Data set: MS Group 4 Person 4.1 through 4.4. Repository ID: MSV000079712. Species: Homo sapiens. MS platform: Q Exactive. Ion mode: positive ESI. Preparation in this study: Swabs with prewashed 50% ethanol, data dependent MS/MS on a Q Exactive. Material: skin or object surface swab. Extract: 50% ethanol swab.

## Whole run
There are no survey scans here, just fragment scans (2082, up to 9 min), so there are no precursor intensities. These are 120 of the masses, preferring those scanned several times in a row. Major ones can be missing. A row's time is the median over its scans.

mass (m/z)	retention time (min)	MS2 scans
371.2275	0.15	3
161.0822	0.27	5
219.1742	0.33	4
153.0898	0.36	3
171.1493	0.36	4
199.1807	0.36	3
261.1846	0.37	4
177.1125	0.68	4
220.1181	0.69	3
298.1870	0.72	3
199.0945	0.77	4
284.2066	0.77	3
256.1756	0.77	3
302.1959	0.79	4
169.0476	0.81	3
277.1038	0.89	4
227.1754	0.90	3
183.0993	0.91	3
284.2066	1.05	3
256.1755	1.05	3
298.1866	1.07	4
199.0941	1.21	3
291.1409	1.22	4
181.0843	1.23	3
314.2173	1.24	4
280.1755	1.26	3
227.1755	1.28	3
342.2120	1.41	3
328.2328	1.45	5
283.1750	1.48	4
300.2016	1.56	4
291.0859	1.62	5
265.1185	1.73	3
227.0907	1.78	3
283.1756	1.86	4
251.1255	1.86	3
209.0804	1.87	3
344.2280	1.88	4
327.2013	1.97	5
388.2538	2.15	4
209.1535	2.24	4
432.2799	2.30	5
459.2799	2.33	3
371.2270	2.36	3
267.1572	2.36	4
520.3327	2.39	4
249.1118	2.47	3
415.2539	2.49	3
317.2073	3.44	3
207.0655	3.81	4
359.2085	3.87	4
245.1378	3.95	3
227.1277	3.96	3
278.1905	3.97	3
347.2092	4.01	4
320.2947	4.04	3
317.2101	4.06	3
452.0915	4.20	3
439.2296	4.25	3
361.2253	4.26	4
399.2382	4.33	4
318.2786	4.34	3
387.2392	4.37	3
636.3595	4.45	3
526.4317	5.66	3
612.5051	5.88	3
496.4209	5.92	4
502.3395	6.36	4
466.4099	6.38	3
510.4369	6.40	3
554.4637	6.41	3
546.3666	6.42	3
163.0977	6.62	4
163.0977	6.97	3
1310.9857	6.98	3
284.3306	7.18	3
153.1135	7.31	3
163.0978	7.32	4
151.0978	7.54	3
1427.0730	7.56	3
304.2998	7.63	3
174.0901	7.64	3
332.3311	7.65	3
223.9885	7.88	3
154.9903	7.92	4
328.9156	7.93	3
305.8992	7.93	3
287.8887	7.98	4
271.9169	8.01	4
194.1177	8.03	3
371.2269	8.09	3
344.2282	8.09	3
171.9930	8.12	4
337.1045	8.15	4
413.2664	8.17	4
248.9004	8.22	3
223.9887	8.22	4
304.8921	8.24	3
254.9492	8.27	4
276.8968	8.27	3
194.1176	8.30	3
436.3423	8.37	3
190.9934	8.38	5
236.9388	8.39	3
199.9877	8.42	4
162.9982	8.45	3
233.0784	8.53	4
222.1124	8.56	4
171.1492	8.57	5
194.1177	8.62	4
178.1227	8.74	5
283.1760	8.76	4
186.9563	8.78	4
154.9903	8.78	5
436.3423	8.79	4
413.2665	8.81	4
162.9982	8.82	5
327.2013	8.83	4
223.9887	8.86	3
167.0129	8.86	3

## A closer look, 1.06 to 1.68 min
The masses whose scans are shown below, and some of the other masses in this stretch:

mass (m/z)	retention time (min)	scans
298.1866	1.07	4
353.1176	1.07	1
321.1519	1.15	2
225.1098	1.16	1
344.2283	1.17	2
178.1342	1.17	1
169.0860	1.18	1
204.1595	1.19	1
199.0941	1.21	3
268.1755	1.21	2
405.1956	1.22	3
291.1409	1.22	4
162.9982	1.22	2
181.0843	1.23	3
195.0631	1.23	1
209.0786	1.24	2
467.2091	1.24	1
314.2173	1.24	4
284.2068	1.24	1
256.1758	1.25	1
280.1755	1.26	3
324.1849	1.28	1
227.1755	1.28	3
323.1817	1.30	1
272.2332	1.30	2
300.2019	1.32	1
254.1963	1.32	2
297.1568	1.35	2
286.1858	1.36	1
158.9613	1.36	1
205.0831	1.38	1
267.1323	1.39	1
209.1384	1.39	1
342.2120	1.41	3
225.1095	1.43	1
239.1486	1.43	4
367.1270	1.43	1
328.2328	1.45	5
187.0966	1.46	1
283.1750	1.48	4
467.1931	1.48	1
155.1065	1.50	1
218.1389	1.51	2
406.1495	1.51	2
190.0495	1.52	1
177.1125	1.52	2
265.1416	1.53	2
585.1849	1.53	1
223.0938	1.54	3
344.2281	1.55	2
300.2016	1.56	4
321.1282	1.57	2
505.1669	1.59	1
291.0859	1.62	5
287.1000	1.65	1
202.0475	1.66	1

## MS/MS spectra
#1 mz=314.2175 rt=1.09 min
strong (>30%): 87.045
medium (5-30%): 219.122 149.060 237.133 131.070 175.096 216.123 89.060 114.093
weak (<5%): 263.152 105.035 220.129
Ion formula probably C13H32NO7+. The call may need more than this one scan. (p = 0.65).
Peak assignments: 87.045 C4H7O2+; 89.060 C4H9O2+; 131.070 C6H11O3+; 149.060 C9H9O2+; 216.123 C10H18NO4+; 219.122 C10H19O5+; 237.133 C10H21O6+
Structure candidates for C13H28O7 [M+NH4]+, most likely first: 0.18 hexaethylene glycol monomethyl ether, COCCOCCOCCOCCOCCOCCO; 0.04 OCCCOCCOCCOCCOCCOCCO; 0.78 other

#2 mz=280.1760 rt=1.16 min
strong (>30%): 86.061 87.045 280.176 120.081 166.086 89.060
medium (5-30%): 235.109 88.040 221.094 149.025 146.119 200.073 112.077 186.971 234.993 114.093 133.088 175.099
Ion formula probably C12H26NO6+. This ion alone may not settle the call. (p = 0.50).
Peak assignments: 86.061 C4H8NO+; 87.045 C4H7O2+; 88.040 C3H6NO2+; 89.060 C4H9O2+; 112.077 C6H10NO+; 120.081 C8H10N+; 166.086 C9H12NO2+; 280.176 precursor

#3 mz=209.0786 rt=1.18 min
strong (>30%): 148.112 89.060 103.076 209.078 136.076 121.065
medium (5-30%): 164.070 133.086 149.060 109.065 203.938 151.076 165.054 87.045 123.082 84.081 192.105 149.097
Small ions: 109.065 C7H9O+, 103.076 C5H11O2+, 89.060 C4H9O2+, 87.045 C4H7O2+. Often a marker: 89.060 (polyethylene glycol unit); isomers are possible.

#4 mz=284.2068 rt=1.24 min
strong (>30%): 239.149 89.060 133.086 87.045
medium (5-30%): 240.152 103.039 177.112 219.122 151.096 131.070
[M+NH4]+ of C12H26O6; best candidate, uncertain: 3,6,9,12,15-Pentaoxaheptadecan-1-ol, CCOCCOCCOCCOCCOCCO. (p = 0.53). Likely class: Organooxygen compounds.
Peak assignments: 87.045 C4H7O2+; 89.060 C4H9O2+; 103.039 C4H7O3+; 131.070 C6H11O3+; 151.096 C6H15O4+; 239.149 C10H23O6+ (loss of C2H7N)
Structure candidates for C12H26O6 [M+NH4]+, most likely first: 0.53 3,6,9,12,15-Pentaoxaheptadecan-1-ol, CCOCCOCCOCCOCCOCCO; 0.47 other

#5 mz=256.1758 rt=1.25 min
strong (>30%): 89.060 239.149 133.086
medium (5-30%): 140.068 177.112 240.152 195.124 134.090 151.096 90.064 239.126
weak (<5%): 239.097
[M+NH4]+ of C10H22O6, probably pentaethylene glycol, OCCOCCOCCOCCOCCO. (p = 0.81). Likely class: Organooxygen compounds.
Peak assignments: 89.060 C4H9O2+ (piece *CCOCCO); 151.096 C6H15O4+ (piece *OCCOCCOCCO); 195.124 C8H19O5+ (piece *OCCOCCOCCOCCO); 239.149 C10H23O6+ (loss of NH3)
Structure candidates for C10H22O6 [M+NH4]+, most likely first: 0.81 pentaethylene glycol, OCCOCCOCCOCCOCCO; 0.19 other

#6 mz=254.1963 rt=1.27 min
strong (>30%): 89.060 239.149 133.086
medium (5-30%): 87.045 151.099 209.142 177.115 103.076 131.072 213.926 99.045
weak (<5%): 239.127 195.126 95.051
Ion formula probably C11H28NO5+. (p = 0.62).
Peak assignments: 87.045 C4H7O2+; 89.060 C4H9O2+; 103.076 C5H11O2+

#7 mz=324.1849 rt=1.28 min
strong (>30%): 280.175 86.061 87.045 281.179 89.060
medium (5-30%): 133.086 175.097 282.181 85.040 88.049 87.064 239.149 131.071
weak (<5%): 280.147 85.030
Mass differences fit HNCO to 281.179. Small ions: 131.071 C6H11O3+, 89.060 C4H9O2+, 87.045 C4H7O2+, 86.061 C4H8NO+, 85.040 C3H5N2O+. Often a marker: 89.060 (polyethylene glycol unit); isomers are possible.

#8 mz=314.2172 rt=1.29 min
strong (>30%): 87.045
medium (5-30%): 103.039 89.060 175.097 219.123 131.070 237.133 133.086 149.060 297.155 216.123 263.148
Likely magnesium adduct ion: MgC13H30N4O3+. (p = 0.52)

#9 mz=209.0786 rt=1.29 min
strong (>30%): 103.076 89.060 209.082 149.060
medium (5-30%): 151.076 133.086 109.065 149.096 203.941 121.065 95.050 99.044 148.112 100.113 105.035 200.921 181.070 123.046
Small ions: 109.065 C7H9O+, 103.076 C5H11O2+, 99.044 C5H7O2+, 95.050 C6H7O+, 89.060 C4H9O2+. Often a marker: 89.060 (polyethylene glycol unit); isomers are possible.

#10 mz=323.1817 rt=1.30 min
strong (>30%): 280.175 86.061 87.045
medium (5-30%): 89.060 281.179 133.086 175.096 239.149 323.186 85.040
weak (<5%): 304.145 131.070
Small ions: 89.060 C4H9O2+, 87.045 C4H7O2+, 86.061 C4H8NO+, 85.040 C3H5N2O+. Often a marker: 89.060 (polyethylene glycol unit); isomers are possible. Formula candidates: C13H27N2O7+ 0.30.

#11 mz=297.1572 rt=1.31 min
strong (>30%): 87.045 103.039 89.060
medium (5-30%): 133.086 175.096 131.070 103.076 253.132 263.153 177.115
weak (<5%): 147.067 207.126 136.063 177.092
Likely magnesium adduct ion: MgC17H23NO2+. (p = 0.78)

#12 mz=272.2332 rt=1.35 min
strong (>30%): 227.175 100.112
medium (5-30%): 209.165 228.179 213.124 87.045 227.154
Mass differences fit C2H7N to 227.175. Small ions: 100.112 C6H14N+. Formula candidates: C14H30N3O2+ 0.13.

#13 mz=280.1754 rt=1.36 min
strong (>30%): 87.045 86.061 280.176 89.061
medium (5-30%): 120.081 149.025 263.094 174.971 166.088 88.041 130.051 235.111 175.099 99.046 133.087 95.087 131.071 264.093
Ion formula C12H26NO6+; adduct and structure open. This ion alone may not settle the call. (p = 0.94).
Peak assignments: 86.061 C4H8NO+; 87.045 C4H7O2+; 120.081 C8H10N+; 131.071 C6H11O3+; 280.176 precursor

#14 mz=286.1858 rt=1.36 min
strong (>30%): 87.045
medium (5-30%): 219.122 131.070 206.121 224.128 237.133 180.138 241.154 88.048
Small ions: 87.045 C4H7O2+.

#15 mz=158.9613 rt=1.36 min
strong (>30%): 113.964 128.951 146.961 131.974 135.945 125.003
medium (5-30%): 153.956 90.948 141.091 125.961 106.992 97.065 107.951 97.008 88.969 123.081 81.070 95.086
Reads as salt cluster ion. (p = 0.80)

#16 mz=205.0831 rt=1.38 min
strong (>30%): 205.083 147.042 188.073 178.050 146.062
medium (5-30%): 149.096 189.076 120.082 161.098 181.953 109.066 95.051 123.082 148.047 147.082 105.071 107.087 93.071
Ion formula probably C10H14NaO3+.

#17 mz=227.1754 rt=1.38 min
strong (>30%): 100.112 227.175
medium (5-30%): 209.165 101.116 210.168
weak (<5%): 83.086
Ion formula C12H23N2O2+; adduct and structure open. (p = 1.00).
Peak assignments: 83.086 C6H11+; 100.112 C6H14N+; 209.165 C12H21N2O+ (loss of H2O); 227.175 precursor

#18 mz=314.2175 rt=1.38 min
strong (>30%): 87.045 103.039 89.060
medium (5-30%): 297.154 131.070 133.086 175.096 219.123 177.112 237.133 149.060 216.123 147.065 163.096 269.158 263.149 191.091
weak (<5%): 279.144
Ion formula probably C13H32NO7+. The call may need more than this one scan. (p = 0.67).
Peak assignments: 87.045 C4H7O2+; 89.060 C4H9O2+; 103.039 C4H7O3+; 131.070 C6H11O3+; 147.065 C6H11O4+; 149.060 C9H9O2+; 163.096 C7H15O4+; 216.123 C10H18NO4+; 219.123 C10H19O5+; 237.133 C10H21O6+; 269.158 C11H25O7+ (loss of C2H7N)
Structure candidates for C13H28O7 [M+NH4]+, most likely first: 0.21 hexaethylene glycol monomethyl ether, COCCOCCOCCOCCOCCOCCO; 0.04 OCCCOCCOCCOCCOCCOCCO; 0.75 other

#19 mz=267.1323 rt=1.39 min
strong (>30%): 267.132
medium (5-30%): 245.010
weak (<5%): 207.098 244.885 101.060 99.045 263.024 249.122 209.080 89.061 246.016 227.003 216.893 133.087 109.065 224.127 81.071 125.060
Mass differences fit H2O to 249.122. Small ions: 125.060 C7H9O2+, 109.065 C7H9O+, 101.060 C5H9O2+, 81.071 C6H9+.

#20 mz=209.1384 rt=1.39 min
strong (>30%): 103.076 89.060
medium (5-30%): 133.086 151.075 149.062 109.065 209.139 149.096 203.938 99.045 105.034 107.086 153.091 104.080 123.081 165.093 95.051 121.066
[M+H]+ of C9H20O5; best candidate, uncertain: COCCOCCOCCOCCO. (p = 0.54).
Peak assignments: 89.060 C4H9O2+; 99.045 C5H7O2+; 103.076 C5H11O2+; 107.086 C8H11+; 109.065 C7H9O+; 123.081 C8H11O+; 209.139 precursor
Structure candidates for C9H20O5 [M+H]+, most likely first: 0.54 COCCOCCOCCOCCO; 0.46 other

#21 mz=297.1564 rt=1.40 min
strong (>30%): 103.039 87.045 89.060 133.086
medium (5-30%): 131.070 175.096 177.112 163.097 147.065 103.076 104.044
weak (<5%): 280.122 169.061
Likely magnesium adduct ion: MgC17H23NO2+. (p = 0.78)

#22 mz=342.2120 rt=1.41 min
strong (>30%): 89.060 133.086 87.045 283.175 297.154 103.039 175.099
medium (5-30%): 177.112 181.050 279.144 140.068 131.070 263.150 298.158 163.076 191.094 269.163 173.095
Ion formula probably C14H32NO8+. (p = 0.82).
Peak assignments: 87.045 C4H7O2+; 89.060 C4H9O2+; 103.039 C4H7O3+; 131.070 C6H11O3+; 163.076 C10H11O2+; 175.099 C11H13NO+•; 181.050 C9H9O4+; 263.150 C12H23O6+; 269.163 C14H23NO4+•; 279.144 C12H23O7+; 283.175 C12H27O7+ (loss of C2H5NO); 297.154 C12H25O8+ (loss of C2H7N)

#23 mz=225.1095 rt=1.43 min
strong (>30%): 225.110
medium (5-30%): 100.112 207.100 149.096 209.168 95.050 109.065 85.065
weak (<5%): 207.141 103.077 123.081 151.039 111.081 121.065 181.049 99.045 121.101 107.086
Ion formula probably C10H18NaO4+. (p = 0.74).
Peak assignments: 85.065 C5H9O+; 95.050 C6H7O+; 99.045 C5H7O2+; 107.086 C8H11+; 109.065 C7H9O+; 111.081 C7H11O+; 121.065 C8H9O+; 121.101 C9H13+; 123.081 C8H11O+; 149.096 C10H13O+; 207.100 C10H16NaO3+ (loss of H2O); 225.110 precursor

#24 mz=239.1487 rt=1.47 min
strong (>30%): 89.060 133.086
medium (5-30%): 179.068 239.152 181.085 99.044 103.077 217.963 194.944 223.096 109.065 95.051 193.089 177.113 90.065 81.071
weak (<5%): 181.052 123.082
[M+H]+ of C10H22O6; best candidate, uncertain: pentaethylene glycol, OCCOCCOCCOCCOCCO. (p = 0.52).
Peak assignments: 81.071 C6H9+; 89.060 C4H9O2+; 99.044 C5H7O2+; 109.065 C7H9O+
Structure candidates for C10H22O6 [M+H]+, most likely first: 0.52 pentaethylene glycol, OCCOCCOCCOCCOCCO; 0.48 other

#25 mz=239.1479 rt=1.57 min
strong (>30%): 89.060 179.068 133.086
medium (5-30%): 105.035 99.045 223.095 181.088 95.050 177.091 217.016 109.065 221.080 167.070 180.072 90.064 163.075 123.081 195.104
Tentatively pentaethylene glycol, OCCOCCOCCOCCOCCO or a related isomer (C10H22O6, [M+H]+). A better scan would help confirm this. (p = 0.52).
Peak assignments: 89.060 C4H9O2+; 95.050 C6H7O+; 99.045 C5H7O2+; 109.065 C7H9O+; 123.081 C8H11O+
Structure candidates for C10H22O6 [M+H]+, most likely first: 0.37 pentaethylene glycol, OCCOCCOCCOCCOCCO; 0.63 other

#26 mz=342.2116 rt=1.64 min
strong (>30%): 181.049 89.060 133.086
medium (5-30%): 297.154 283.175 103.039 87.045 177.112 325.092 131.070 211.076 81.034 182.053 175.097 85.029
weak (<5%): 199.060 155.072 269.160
Ion formula probably C14H32NO8+. (p = 0.67).
Peak assignments: 81.034 C5H5O+; 85.029 C4H5O2+; 87.045 C4H7O2+; 89.060 C4H9O2+; 103.039 C4H7O3+; 131.070 C6H11O3+; 175.097 C8H15O4+; 181.049 C9H9O4+; 269.160 C11H25O7+ (loss of C3H7NO); 283.175 C12H27O7+ (loss of C2H5NO); 297.154 C12H25O8+ (loss of C2H7N)

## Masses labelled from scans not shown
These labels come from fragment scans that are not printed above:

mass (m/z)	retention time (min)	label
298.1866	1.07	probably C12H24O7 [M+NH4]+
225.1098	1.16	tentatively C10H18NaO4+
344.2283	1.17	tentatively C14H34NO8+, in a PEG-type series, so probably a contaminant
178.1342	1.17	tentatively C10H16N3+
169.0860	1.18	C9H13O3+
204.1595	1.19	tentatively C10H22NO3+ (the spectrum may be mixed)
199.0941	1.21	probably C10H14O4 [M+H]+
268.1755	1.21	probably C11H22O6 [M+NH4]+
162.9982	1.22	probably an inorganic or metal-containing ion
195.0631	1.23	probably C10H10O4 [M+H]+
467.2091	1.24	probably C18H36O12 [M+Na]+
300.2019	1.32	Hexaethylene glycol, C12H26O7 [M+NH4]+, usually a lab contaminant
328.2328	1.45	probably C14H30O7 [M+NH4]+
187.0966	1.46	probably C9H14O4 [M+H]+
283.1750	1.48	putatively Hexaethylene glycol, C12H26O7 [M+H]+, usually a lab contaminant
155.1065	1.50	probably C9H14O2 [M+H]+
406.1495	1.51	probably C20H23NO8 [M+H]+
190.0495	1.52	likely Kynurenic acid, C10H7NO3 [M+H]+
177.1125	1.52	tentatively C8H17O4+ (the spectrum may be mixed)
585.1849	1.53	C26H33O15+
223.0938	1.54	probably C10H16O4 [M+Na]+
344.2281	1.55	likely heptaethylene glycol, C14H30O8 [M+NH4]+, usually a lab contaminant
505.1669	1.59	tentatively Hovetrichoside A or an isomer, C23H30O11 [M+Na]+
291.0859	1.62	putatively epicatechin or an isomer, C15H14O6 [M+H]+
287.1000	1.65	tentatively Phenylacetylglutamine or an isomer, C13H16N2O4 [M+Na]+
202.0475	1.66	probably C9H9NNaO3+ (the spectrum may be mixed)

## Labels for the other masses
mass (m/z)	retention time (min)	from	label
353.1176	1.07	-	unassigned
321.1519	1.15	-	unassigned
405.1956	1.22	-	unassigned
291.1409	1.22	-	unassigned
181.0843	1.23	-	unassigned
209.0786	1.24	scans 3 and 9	unassigned
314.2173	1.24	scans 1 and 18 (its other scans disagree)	tentatively C13H32NO7+
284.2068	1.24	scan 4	tentatively 3,6,9,12,15-Pentaoxaheptadecan-1-ol, C12H26O6 [M+NH4]+, usually a lab contaminant
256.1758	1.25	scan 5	likely pentaethylene glycol, C10H22O6 [M+NH4]+, usually a lab contaminant
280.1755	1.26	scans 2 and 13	tentatively C12H26NO6+
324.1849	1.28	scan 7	unassigned
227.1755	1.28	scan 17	C12H23N2O2+
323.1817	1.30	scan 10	unassigned
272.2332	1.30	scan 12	unassigned
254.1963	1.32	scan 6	tentatively C11H28NO5+
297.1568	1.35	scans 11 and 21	probably a magnesium adduct ion
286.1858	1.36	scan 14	unassigned
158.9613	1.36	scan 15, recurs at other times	probably a salt cluster ion (perhaps background, or a peak's tail)
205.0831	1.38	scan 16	tentatively C10H14NaO3+
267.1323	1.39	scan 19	unassigned
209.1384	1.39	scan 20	tentatively COCCOCCOCCOCCO, C9H20O5 [M+H]+, usually a lab contaminant
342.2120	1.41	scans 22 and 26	tentatively C14H32NO8+
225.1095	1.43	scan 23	tentatively C10H18NaO4+
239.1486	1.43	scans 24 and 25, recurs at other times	tentatively pentaethylene glycol, C10H22O6 [M+H]+, usually a lab contaminant (perhaps background, or a peak's tail)
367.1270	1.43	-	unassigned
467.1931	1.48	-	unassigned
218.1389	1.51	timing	probably [M+NH4]+ of the molecule that gives 223.0938 (C10H16O4)
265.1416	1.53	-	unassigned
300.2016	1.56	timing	probably [M+NH4]+ of the molecule that gives 283.1750 (putatively Hexaethylene glycol), usually a lab contaminant
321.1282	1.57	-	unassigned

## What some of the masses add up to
- At 1.48 min, 2 masses probably come from one molecule, putatively Hexaethylene glycol (C12H26O7), usually a lab contaminant: 283.1750 [M+H]+ and 300.2016 [M+NH4]+.
- At 1.54 min, 2 masses probably come from one molecule, C10H16O4: 223.0938 [M+Na]+ and 218.1389 [M+NH4]+.